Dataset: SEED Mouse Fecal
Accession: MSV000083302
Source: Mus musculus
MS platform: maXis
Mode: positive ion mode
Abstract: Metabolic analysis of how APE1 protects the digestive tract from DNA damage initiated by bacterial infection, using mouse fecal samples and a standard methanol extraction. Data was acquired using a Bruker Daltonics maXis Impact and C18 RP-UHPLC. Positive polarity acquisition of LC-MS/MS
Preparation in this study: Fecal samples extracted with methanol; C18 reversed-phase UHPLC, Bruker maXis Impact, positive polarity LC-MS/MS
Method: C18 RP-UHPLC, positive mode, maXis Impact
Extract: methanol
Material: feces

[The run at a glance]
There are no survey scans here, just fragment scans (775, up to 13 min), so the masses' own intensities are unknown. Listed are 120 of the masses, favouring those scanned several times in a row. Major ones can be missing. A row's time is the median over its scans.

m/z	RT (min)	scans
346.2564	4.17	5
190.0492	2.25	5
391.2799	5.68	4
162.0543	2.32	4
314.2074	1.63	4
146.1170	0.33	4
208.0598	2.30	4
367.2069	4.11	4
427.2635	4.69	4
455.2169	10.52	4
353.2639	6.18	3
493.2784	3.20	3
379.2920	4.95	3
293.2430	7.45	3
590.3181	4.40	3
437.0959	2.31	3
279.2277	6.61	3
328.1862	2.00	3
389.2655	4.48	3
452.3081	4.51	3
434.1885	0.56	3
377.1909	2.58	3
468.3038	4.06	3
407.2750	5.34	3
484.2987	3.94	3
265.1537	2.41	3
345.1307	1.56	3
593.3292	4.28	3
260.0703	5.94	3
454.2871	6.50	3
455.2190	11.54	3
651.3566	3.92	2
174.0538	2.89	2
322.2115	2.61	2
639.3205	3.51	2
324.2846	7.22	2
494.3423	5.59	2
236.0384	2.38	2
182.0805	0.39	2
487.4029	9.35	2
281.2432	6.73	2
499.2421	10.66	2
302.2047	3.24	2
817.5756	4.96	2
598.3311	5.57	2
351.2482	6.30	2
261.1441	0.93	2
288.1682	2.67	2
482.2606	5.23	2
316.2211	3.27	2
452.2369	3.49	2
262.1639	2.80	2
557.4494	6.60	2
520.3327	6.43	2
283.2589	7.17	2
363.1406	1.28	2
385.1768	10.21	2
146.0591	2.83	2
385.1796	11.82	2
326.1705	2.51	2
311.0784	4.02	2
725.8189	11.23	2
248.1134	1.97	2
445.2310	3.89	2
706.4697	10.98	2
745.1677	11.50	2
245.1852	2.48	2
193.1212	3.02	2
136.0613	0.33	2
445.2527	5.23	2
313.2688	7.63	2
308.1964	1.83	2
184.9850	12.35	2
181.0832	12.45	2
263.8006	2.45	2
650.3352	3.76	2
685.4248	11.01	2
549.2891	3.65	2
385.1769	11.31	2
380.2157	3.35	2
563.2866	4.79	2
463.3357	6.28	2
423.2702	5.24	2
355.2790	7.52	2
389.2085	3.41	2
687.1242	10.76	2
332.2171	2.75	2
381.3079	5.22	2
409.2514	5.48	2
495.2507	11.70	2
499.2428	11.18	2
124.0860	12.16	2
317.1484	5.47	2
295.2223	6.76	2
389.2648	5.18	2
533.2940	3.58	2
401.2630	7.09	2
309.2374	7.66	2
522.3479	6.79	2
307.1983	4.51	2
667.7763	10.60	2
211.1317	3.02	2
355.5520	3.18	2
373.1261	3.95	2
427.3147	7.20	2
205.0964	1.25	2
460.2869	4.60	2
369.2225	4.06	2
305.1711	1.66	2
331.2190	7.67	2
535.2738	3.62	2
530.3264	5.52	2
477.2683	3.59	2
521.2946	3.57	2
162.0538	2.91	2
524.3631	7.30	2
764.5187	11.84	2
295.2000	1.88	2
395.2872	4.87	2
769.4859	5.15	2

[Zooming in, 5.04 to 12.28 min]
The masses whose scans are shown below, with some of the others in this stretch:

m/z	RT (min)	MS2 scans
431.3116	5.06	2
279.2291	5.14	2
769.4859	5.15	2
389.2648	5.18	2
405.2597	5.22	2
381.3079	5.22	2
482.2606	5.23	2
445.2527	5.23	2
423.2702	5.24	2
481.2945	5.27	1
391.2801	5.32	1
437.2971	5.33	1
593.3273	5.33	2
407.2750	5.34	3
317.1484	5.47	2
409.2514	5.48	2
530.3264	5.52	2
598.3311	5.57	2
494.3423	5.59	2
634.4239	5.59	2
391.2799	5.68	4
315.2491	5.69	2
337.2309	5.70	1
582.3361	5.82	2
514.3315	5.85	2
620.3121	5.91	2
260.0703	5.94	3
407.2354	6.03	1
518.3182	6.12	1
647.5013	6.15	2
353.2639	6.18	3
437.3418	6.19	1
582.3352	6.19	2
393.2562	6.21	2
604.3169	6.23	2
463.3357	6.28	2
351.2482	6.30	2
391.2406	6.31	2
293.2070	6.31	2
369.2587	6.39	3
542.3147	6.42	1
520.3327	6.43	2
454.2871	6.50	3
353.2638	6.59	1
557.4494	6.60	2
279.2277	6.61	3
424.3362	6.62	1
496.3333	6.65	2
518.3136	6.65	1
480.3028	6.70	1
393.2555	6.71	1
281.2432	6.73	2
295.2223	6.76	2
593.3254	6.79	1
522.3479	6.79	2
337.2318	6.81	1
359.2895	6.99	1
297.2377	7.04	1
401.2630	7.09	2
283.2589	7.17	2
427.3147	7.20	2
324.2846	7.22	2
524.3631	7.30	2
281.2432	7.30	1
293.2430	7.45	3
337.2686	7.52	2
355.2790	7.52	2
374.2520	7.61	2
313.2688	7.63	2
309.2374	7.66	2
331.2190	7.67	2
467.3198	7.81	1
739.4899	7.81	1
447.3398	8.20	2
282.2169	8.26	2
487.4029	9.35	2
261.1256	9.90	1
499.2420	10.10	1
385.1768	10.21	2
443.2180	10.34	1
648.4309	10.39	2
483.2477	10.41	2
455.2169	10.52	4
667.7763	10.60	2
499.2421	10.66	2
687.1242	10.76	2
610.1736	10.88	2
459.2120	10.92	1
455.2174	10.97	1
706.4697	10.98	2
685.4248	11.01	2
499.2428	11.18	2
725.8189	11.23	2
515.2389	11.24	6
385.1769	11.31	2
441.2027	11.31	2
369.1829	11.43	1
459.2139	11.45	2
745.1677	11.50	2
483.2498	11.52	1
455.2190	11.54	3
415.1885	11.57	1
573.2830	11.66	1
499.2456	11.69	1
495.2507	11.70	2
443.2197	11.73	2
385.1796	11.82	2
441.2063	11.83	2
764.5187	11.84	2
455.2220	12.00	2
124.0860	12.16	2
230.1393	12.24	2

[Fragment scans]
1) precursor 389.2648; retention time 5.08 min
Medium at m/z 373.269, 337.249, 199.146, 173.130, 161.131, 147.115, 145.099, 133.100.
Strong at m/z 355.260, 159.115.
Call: The ion is C24H37O4+. (p = 1.00).
Annotated peaks: 199.146 = C15H19+ loss of C9H18O4 | 173.130 = C13H17+ | 161.131 = C12H17+ | 159.115 = C12H15+ | 147.115 = C11H15+ | 145.099 = C11H13+ | 133.100 = C10H13+

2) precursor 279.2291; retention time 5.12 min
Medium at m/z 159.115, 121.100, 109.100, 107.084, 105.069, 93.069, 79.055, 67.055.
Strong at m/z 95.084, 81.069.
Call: C18H30O2, [M+H]+: FA 18:3 or an isomer (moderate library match).
Annotated peaks: 121.100 = C9H13+ loss of C9H18O2 | 109.100 = C8H13+ loss of C10H18O2 | 107.084 = C8H11+ loss of C10H20O2 | 105.069 = C8H9+ loss of C10H22O2 | 95.084 = C7H11+ loss of C11H20O2 | 93.069 = C7H9+ loss of C11H22O2 | 81.069 = C6H9+ loss of C12H22O2 | 79.055 = C6H7+ | 67.055 = C5H7+

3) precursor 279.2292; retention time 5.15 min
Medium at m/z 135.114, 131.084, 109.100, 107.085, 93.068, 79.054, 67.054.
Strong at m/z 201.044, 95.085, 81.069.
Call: The ion is C18H31O2+. (p = 0.96). Likely class: Fatty Acyls. This scan alone may not settle the call.
Annotated peaks: 131.084 = C10H11+ | 109.100 = C8H13+ loss of C10H18O2 | 107.085 = C8H11+ loss of C10H20O2 | 95.085 = C7H11+ loss of C11H20O2 | 93.068 = C7H9+ loss of C11H22O2 | 81.069 = C6H9+ loss of C12H22O2 | 79.054 = C6H7+ | 67.054 = C5H7+

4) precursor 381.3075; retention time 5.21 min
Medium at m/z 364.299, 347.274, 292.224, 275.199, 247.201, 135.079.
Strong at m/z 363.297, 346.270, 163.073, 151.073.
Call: The ion is C22H41N2O3+. This scan alone may not settle the call. (p = 0.91).
Annotated peaks: 363.297 = C22H39N2O2+ loss of H2O | 346.270 = C22H36NO2+ loss of H2O + NH3 | 292.224 = C18H30NO2+ loss of C4H11NO | 247.201 = C12H27N2O3+ loss of C10H14 | 163.073 = C10H11O2+ | 151.073 = C9H11O2+ | 135.079 = C9H11O+

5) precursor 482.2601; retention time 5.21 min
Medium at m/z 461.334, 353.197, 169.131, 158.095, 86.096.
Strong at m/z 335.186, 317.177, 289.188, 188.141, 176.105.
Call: By mass alone: 86.096 C5H12N+. Often a marker: 86.096 (leucine or isoleucine immonium); isomers are possible.

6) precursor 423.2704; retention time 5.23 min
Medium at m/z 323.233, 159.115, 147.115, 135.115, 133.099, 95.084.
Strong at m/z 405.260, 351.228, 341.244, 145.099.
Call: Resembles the [M+H]+ spectrum of 12-Ketolithocholic acid (CC(CCC(=O)O)C1CCC2C3CCC4CC(O)CCC4(C)C3CC(=O)C12C, m/z 391.2843); the precursor differs by +O2. Likely C24H38O6, observed as [M+H]+. Treat the relationship as a lead only.
Annotated peaks: 405.260 = C24H37O5+ loss of H2O | 351.228 = C24H31O2+ | 341.244 = C23H33O2+ | 159.115 = C12H15+ | 147.115 = C11H15+ | 145.099 = C11H13+ | 135.115 = C10H15+ | 133.099 = C10H13+ | 95.084 = C7H11+

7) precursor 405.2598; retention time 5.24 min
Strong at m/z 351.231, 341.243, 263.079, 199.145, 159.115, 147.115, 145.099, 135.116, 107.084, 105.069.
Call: Appears at about the same time as scan 6, and the two masses fit one molecule, C24H38O6, as [M+H]+ there and [M+H-H2O]+ here. So this ion is probably C24H37O5+.
Annotated peaks: 351.231 = C24H31O2+ loss of 3 H2O | 341.243 = C23H33O2+ loss of CH2O2 + H2O | 159.115 = C12H15+ | 147.115 = C11H15+ | 145.099 = C11H13+ | 135.116 = C10H15+ | 107.084 = C8H11+ | 105.069 = C8H9+

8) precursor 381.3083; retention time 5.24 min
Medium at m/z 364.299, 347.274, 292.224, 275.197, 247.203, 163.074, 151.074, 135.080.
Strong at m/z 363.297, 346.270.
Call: Tentative composition C22H41N2O3+. (p = 0.55).
Annotated peaks: 363.297 = C22H39N2O2+ loss of H2O | 346.270 = C22H36NO2+ loss of H2O + NH3 | 292.224 = C18H30NO2+ loss of C4H11NO | 163.074 = C10H11O2+ | 151.074 = C9H11O2+ | 135.080 = C9H11O+

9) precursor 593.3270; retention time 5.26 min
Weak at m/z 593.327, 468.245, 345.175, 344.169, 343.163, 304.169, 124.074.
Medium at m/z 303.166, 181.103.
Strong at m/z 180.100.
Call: Tentatively Urobilinogen, CCC1=C(C)C(Cc2[nH]c(Cc3[nH]c(CC4NC(=O)C(C)=C4CC)c(C)c3CCC(=O)O)c(CCC(=O)O)c2C)NC1=O (C33H44N4O6, [M+H]+). (p = 0.64).
Ranked candidates for C33H44N4O6 [M+H]+: Urobilinogen, CCC1=C(C)C(Cc2[nH]c(Cc3[nH]c(CC4NC(=O)C(C)=C4CC)c(C)c3CCC(=O)O)c(CCC(=O)O)c2C)NC1=O (0.64) | CCC1=C(C)C(Cc2[nH]c(Cc3[nH]c(CC4NC(=O)C(CC)=C4C)c(C)c3CCC(=O)O)c(CCC(=O)O)c2C)NC1=O (0.06) | not listed (0.30)
Annotated peaks: 468.245 = C26H34N3O5+ loss of C7H11NO | 345.175 = C14H25N4O6+

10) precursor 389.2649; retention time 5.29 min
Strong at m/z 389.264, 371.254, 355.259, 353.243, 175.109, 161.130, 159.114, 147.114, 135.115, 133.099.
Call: The ion is C24H37O4+. (p = 1.00). Likely class: Steroids and steroid derivatives.
Annotated peaks: 389.264 = C24H37O4+ (precursor) | 371.254 = C24H35O3+ loss of H2O | 353.243 = C24H33O2+ loss of 2 H2O | 161.130 = C12H17+ | 135.115 = C10H15+ | 133.099 = C10H13+

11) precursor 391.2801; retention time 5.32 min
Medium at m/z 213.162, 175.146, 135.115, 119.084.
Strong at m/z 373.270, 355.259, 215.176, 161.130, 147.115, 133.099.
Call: Level 3: related to the [M+H-H2O]+ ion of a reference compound, COC(=O)C(O)CC(C)C1CCC2C3CCC4CC(O)CCC4(C)C3CC(O)C12C, with -CH2 (-14.0157 Da). Ion formula C24H39O4+. The link is tentative.
Annotated peaks: 373.270 = C24H37O3+ loss of H2O | 355.259 = C24H35O2+ loss of 2 H2O | 213.162 = C16H21+ loss of C8H18O4 | 175.146 = C13H19+ | 147.115 = C11H15+ | 135.115 = C10H15+ | 133.099 = C10H13+ | 119.084 = C9H11+

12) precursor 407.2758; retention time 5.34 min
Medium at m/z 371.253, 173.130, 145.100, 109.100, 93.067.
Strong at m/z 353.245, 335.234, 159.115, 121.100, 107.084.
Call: Tentative composition C24H39O5+. (p = 0.85).
Annotated peaks: 371.253 = C24H35O3+ loss of 2 H2O | 353.245 = C24H33O2+ loss of 3 H2O | 335.234 = C24H31O+ | 145.100 = C11H13+ | 121.100 = C9H13+ | 109.100 = C8H13+ | 107.084 = C8H11+

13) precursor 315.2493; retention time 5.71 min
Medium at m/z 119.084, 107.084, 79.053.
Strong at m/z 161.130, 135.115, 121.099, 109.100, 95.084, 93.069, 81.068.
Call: The ion is C18H35O4+. Another ion of the same compound would help confirm this. (p = 0.98).
Annotated peaks: 161.130 = C12H17+ | 135.115 = C10H15+ | 121.099 = C9H13+ | 119.084 = C9H11+ | 109.100 = C8H13+ | 107.084 = C8H11+ | 95.084 = C7H11+ | 93.069 = C7H9+ | 81.068 = C6H9+ | 79.053 = C6H7+

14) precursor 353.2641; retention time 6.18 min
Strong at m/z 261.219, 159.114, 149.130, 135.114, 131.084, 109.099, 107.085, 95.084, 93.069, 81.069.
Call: [M+H]+ of MG 18:3, C21H36O4. (p = 0.92).
Annotated peaks: 261.219 = C18H29O+ loss of C3H8O3 | 131.084 = C10H11+ | 109.099 = C8H13+ | 107.085 = C8H11+ | 95.084 = C7H11+ | 93.069 = C7H9+ | 81.069 = C6H9+

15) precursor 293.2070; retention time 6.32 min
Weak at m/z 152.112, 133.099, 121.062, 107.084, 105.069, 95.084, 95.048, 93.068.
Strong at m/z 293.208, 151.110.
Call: The ion is C18H29O3+. (p = 1.00).
Annotated peaks: 293.208 = C18H29O3+ (precursor) | 151.110 = C10H15O+ loss of C8H14O2 | 107.084 = C8H11+ loss of C10H18O3 | 105.069 = C8H9+ loss of C10H20O3 | 95.084 = C7H11+ loss of C11H18O3 | 95.048 = C6H7O+ loss of C12H22O2 | 93.068 = C7H9+

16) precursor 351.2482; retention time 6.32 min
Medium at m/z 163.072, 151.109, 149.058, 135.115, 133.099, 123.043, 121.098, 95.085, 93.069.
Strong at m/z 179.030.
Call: The ion is C21H35O4+. This scan alone may not settle the call. Much of the strong signal is not assigned to this ion.

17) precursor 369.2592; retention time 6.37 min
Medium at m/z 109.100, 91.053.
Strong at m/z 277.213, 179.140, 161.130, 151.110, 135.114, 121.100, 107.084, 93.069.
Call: The ion is C21H37O5+. (p = 1.00).
Annotated peaks: 277.213 = C18H29O2+ loss of C3H8O3 | 151.110 = C10H15O+ | 121.100 = C9H13+ | 109.100 = C8H13+ | 107.084 = C8H11+ | 93.069 = C7H9+ | 91.053 = C7H7+

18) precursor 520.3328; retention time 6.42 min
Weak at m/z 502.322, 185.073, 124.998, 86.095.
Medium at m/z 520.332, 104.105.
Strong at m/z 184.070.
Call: Tentative composition C26H51NO7P+. This scan alone may not settle the call.

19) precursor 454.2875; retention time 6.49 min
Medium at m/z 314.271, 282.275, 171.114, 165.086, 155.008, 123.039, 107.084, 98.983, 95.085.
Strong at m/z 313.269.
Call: Tentative composition C21H45NO7P+.

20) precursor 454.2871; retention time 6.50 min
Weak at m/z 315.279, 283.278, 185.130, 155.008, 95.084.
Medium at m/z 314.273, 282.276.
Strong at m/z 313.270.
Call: Probably LPE 16:0, C21H44NO7P, as [M+H]+. This scan alone may not settle the call. (p = 0.71).
Annotated peaks: 313.270 = C19H37O3+ loss of C2H8NO4P | 282.276 = C18H36NO+ loss of C3H9O6P | 95.084 = C7H11+

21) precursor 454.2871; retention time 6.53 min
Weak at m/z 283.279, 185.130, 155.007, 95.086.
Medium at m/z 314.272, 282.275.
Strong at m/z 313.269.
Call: A weak lead: LPE 16:0, C21H44NO7P, [M+H]+. (p = 0.63).
Annotated peaks: 313.269 = C19H37O3+ loss of C2H8NO4P | 282.275 = C18H36NO+ loss of C3H9O6P

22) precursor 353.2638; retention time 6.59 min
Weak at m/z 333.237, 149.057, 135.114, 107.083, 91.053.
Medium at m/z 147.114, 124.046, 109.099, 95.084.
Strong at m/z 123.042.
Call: Tentative composition C21H37O4+. (p = 0.53).
Annotated peaks: 123.042 = C7H7O2+ | 109.099 = C8H13+ | 95.084 = C7H11+ | 91.053 = C7H7+

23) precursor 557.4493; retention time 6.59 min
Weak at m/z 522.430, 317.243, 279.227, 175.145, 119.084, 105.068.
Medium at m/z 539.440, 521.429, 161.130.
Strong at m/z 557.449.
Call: Tentative composition C36H61O4+. This scan alone may not settle the call.

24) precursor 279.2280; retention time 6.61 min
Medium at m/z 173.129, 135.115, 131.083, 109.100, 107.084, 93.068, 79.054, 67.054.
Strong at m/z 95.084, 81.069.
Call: The ion is C18H31O2+. (p = 0.98). Likely class: Fatty Acyls. This scan alone may not settle the call.
Annotated peaks: 135.115 = C10H15+ loss of C8H16O2 | 109.100 = C8H13+ loss of C10H18O2 | 107.084 = C8H11+ loss of C10H20O2 | 95.084 = C7H11+ loss of C11H20O2 | 93.068 = C7H9+ loss of C11H22O2 | 81.069 = C6H9+ loss of C12H22O2 | 79.054 = C6H7+ | 67.054 = C5H7+

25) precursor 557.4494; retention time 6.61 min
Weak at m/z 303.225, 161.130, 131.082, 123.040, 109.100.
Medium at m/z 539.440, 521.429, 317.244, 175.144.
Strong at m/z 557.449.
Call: Tentative composition C36H61O4+. This scan alone may not settle the call.

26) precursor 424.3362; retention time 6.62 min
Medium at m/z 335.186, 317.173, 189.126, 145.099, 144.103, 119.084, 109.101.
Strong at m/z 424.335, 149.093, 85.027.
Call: By mass alone: 109.101 C8H13+.

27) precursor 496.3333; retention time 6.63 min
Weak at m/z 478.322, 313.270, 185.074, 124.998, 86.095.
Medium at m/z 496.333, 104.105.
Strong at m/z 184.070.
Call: The ion is C24H51NO7P+.

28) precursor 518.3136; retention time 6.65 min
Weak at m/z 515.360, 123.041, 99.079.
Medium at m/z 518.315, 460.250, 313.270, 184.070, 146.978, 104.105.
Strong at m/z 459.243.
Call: A weak lead: LPC 16:0, C24H50NO7P, [M+Na]+. This scan alone may not settle the call. (p = 0.58).
Annotated peaks: 518.315 = C24H50NNaO7P+ (precursor) | 459.243 = C21H41NaO7P+ loss of C3H9N | 313.270 = C19H37O3+ | 123.041 = C5H8NaO2+ | 104.105 = C5H14NO+ | 99.079 = C6H11O+

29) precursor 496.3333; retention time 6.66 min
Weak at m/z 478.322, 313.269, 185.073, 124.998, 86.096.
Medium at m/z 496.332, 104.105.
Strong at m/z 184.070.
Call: Elutes with scan 28, and together they fit one molecule, C24H50NO7P, as [M+Na]+ there and [M+H]+ here. So this ion is probably C24H51NO7P+.

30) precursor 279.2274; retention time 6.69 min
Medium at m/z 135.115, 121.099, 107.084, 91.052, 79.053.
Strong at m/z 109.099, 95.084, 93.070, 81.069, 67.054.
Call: Tentative composition C18H31O2+. This scan alone may not settle the call. (p = 0.83).
Annotated peaks: 109.099 = C8H13+ loss of C10H18O2 | 107.084 = C8H11+ loss of C10H20O2 | 95.084 = C7H11+ loss of C11H20O2 | 93.070 = C7H9+ loss of C11H22O2 | 91.052 = C7H7+ loss of C11H24O2 | 81.069 = C6H9+ loss of C12H22O2 | 79.053 = C6H7+ | 67.054 = C5H7+

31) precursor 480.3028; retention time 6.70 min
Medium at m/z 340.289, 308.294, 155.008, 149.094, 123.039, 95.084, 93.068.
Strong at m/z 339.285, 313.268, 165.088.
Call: A weak lead: LPE 18:1, C23H46NO7P, [M+H]+.

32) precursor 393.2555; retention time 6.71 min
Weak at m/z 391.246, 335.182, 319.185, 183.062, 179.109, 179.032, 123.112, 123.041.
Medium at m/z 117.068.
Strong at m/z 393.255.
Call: Tentative composition C21H38NaO5+. Another ion of the same compound would help confirm this. (p = 0.74).
Annotated peaks: 393.255 = C21H38NaO5+ (precursor) | 335.182 = C17H28NaO5+ loss of C4H10 | 319.185 = C17H28NaO4+ loss of C4H10O | 183.062 = C7H12NaO4+ | 123.041 = C5H8NaO2+

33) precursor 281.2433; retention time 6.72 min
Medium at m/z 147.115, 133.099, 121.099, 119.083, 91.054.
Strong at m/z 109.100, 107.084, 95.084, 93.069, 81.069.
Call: Tentative composition C18H33O2+. This scan alone may not settle the call. (p = 0.88).
Annotated peaks: 147.115 = C11H15+ | 133.099 = C10H13+ | 121.099 = C9H13+ loss of C9H20O2 | 109.100 = C8H13+ loss of C10H20O2 | 107.084 = C8H11+ loss of C10H22O2 | 95.084 = C7H11+ loss of C11H22O2 | 93.069 = C7H9+ loss of C11H24O2 | 91.054 = C7H7+ | 81.069 = C6H9+

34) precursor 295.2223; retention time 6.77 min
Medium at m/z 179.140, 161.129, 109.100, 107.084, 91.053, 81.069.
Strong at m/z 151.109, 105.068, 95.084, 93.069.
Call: The ion is C18H31O3+. (p = 1.00).
Annotated peaks: 109.100 = C8H13+ loss of C10H18O3 | 107.084 = C8H11+ loss of C10H20O3 | 105.068 = C8H9+ loss of C10H22O3 | 95.084 = C7H11+ | 93.069 = C7H9+ | 91.053 = C7H7+ | 81.069 = C6H9+

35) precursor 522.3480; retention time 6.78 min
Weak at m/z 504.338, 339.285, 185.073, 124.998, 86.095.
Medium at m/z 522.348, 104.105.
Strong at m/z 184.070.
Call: The ion is C26H53NO7P+.

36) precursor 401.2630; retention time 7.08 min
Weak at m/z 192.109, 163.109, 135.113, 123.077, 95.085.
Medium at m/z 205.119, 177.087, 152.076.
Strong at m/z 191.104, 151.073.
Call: Tentative composition C25H37O4+. This scan alone may not settle the call. Much of the strong signal is not assigned to this ion.

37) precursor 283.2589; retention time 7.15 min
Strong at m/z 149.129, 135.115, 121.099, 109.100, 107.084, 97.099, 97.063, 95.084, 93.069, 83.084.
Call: Ion C18H35O2+, likely [M+H]+ of C18H34O2; structure open. (p = 0.85).
Annotated peaks: 109.100 = C8H13+ loss of C10H22O2 | 107.084 = C8H11+ | 97.099 = C7H13+ loss of C11H22O2 | 97.063 = C6H9O+ loss of C12H26O | 95.084 = C7H11+ loss of C11H24O2 | 93.069 = C7H9+ | 83.084 = C6H11+

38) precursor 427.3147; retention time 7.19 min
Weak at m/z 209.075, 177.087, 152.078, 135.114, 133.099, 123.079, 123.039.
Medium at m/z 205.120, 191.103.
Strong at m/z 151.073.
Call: Tentative composition C28H43O3+. This scan alone may not settle the call. Much of the strong signal is not assigned to this ion.

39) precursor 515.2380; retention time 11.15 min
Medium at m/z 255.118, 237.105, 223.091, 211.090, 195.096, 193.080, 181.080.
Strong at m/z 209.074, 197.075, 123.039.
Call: Tentative composition C21H35N6O9+. The call may need more than this one scan. (p = 0.58).
Annotated peaks: 193.080 = C6H13N2O5+

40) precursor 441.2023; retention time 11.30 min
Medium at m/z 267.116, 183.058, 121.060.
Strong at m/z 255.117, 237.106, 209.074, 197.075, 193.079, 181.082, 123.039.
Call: Unassigned.

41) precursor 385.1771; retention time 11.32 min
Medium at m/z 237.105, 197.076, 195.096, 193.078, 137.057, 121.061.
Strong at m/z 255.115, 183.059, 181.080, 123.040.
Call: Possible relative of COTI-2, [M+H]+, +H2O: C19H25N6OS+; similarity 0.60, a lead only. Ranked ion formulas (unconfirmed): C18H29N2O5S+ 0.09.

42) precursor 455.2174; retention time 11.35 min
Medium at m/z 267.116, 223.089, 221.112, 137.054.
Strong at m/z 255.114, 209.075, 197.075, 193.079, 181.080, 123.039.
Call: Unknown.

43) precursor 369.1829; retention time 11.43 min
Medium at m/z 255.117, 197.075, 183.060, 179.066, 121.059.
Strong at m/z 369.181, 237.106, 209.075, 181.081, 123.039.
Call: Tentative composition C17H30NaO7+. This scan alone may not settle the call. Much of the strong signal is not assigned to this ion.

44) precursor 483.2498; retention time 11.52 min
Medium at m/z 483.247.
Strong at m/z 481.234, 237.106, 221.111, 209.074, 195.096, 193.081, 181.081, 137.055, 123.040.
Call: Tentative composition C23H40NaO9+. This scan alone may not settle the call.

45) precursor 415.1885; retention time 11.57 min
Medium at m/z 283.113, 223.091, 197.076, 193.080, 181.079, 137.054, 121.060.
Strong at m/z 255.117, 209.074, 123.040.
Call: Ranked ion formulas (unconfirmed): C19H31N2O6S+ 0.11.

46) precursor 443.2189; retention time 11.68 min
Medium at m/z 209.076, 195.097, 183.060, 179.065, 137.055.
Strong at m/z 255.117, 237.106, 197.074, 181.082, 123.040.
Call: Ranked ion formulas (unconfirmed): C21H35N2O6S+ 0.11.

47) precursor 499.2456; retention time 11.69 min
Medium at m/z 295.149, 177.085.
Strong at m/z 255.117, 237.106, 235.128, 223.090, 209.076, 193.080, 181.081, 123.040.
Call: Tentative composition C23H40NaO10+. This scan alone may not settle the call. (p = 0.73).
Annotated peaks: 295.149 = C14H24NaO5+ | 235.128 = C12H20NaO3+ | 209.076 = C9H14NaO4+ | 181.081 = C8H14NaO3+ | 123.040 = C5H8NaO2+

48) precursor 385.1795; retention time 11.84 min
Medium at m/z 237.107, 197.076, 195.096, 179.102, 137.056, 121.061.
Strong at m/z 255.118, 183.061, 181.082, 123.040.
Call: Tentative composition C17H30NaO8+. (p = 0.60).
Annotated peaks: 255.118 = C11H20NaO5+ loss of C6H10O3 | 237.107 = C11H18NaO4+ loss of C6H12O4 | 197.076 = C8H14NaO4+ loss of C9H16O4 | 195.096 = C9H16NaO3+ loss of C8H14O5 | 183.061 = C7H12NaO4+ | 181.082 = C8H14NaO3+ | 179.102 = C9H16NaO2+ | 137.056 = C6H10NaO2+ | 123.040 = C5H8NaO2+ | 121.061 = C6H10NaO+

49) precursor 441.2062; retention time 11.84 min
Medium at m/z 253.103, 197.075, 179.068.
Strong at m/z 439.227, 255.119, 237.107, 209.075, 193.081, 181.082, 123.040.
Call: Ion C20H34NaO9+, likely [M+Na]+ of C20H34O9; structure open. This scan alone may not settle the call. (p = 0.71).
Annotated peaks: 255.119 = C11H20NaO5+ loss of C9H14O4 | 253.103 = C11H18NaO5+ loss of C9H16O4 | 237.107 = C11H18NaO4+ | 193.081 = C9H14NaO3+ | 181.082 = C8H14NaO3+ | 179.068 = C8H12NaO3+ | 123.040 = C5H8NaO2+

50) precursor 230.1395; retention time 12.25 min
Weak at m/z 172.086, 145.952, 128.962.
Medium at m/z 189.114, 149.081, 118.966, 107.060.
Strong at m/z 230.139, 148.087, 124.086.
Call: The ion is C12H16N5+. (p = 1.00).
Annotated peaks: 230.139 = C12H16N5+ (precursor) | 189.114 = C10H13N4+ loss of C2H3N | 172.086 = C10H10N3+ loss of C2H6N2 | 149.081 = C7H9N4+ loss of C5H7N | 148.087 = C8H10N3+ loss of C4H6N2 | 124.086 = C6H10N3+ loss of C6H6N2 | 107.060 = C6H7N2+ loss of C6H9N3

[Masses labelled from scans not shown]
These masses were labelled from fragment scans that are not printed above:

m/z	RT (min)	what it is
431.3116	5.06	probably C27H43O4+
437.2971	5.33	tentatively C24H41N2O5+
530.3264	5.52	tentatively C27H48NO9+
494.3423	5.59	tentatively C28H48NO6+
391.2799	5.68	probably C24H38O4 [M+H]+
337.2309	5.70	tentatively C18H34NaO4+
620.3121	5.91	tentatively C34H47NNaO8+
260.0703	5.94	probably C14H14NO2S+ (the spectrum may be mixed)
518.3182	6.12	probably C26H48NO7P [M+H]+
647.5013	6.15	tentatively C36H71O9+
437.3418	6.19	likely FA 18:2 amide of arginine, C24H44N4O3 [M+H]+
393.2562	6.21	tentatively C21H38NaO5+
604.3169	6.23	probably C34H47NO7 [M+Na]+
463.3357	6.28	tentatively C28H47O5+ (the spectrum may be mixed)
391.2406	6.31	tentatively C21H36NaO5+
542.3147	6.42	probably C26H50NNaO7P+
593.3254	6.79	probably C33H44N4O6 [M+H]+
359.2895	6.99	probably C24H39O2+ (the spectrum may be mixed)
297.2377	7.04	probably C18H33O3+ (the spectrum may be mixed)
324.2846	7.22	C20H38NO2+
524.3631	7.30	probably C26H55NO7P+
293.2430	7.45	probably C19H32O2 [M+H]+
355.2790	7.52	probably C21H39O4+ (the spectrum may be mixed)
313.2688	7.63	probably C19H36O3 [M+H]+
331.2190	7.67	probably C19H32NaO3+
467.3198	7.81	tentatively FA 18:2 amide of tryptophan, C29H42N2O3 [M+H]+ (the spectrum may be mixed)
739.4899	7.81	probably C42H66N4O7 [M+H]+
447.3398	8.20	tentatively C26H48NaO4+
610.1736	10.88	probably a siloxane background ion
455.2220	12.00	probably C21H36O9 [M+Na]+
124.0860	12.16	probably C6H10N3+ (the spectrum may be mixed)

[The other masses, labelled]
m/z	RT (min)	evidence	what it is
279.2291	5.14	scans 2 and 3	tentatively FA 18:3 or an isomer, C18H30O2 [M+H]+
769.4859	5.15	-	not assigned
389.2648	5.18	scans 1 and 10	C24H37O4+
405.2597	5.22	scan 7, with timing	probably [M+H-H2O]+ of the molecule that gives 423.2702 (C24H38O6)
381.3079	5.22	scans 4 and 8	probably C22H41N2O3+
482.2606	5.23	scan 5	not assigned
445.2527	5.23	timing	probably [M+Na]+ of the molecule that gives 423.2702 (C24H38O6)
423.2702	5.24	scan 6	probably C24H38O6 [M+H]+
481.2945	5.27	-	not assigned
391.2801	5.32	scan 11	C24H39O4+
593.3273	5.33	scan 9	tentatively Urobilinogen, C33H44N4O6 [M+H]+
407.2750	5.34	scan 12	tentatively C24H39O5+
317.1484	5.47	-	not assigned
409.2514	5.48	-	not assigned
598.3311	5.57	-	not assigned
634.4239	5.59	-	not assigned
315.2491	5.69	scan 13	probably C18H35O4+
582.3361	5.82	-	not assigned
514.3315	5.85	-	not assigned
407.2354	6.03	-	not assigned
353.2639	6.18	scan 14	MG 18:3, C21H36O4 [M+H]+
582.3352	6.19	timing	probably [M+H]+ of the molecule that gives 604.3169 (C34H47NO7)
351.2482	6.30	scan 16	probably C21H35O4+ (the spectrum may be mixed)
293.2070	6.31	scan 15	C18H29O3+
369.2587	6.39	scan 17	C21H37O5+
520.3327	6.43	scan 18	tentatively C26H51NO7P+
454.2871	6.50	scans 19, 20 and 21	likely LPE 16:0, C21H44NO7P [M+H]+
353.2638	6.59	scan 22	tentatively C21H37O4+
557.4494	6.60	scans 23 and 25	tentatively C36H61O4+
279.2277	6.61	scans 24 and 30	probably C18H31O2+
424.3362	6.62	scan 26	not assigned
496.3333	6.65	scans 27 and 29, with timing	probably [M+H]+ of the molecule that gives 518.3136 (tentatively LPC 16:0)
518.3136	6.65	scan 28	tentatively LPC 16:0, C24H50NO7P [M+Na]+
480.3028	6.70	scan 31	tentatively LPE 18:1, C23H46NO7P [M+H]+
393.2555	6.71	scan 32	tentatively C21H38NaO5+
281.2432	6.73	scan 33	tentatively C18H33O2+
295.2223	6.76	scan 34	C18H31O3+
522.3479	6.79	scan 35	probably C26H53NO7P+
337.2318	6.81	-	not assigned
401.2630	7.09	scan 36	tentatively C25H37O4+ (the spectrum may be mixed)
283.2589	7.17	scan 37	probably C18H34O2 [M+H]+
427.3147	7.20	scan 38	tentatively C28H43O3+ (the spectrum may be mixed)
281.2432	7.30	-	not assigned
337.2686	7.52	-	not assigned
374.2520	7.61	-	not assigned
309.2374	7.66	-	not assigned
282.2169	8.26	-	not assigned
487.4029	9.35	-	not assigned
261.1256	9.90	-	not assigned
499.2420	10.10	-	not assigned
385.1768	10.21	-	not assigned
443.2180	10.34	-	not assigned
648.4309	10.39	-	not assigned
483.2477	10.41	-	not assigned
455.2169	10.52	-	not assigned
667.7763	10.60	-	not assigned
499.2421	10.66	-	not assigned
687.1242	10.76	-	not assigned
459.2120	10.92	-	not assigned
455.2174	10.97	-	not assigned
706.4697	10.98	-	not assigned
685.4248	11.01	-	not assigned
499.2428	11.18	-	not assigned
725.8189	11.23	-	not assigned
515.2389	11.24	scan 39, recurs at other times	tentatively C21H35N6O9+ (perhaps background, or a peak's tail)
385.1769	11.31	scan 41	not assigned
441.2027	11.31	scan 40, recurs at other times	not assigned (perhaps background, or a peak's tail)
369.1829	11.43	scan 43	tentatively C17H30NaO7+ (the spectrum may be mixed)
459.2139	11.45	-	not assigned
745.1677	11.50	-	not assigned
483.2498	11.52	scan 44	tentatively C23H40NaO9+
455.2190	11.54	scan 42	not assigned
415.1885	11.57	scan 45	not assigned
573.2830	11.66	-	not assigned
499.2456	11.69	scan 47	tentatively C23H40NaO10+
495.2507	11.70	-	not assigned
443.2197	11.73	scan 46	not assigned
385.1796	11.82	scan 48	tentatively C17H30NaO8+
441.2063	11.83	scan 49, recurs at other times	probably C20H34O9 [M+Na]+ (perhaps background, or a peak's tail)
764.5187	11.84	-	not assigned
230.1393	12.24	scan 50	C12H16N5+

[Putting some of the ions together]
- At 5.24 min, 3 masses probably come from one molecule, C24H38O6: 423.2702 [M+H]+, 445.2527 [M+Na]+ and 405.2597 [M+H-H2O]+.
- At 6.23 min, 2 masses probably come from one molecule, C34H47NO7: 604.3169 [M+Na]+ and 582.3352 [M+H]+.
- At 6.65 min, 2 masses probably come from one molecule, tentatively LPC 16:0 (C24H50NO7P): 518.3136 [M+Na]+ and 496.3333 [M+H]+.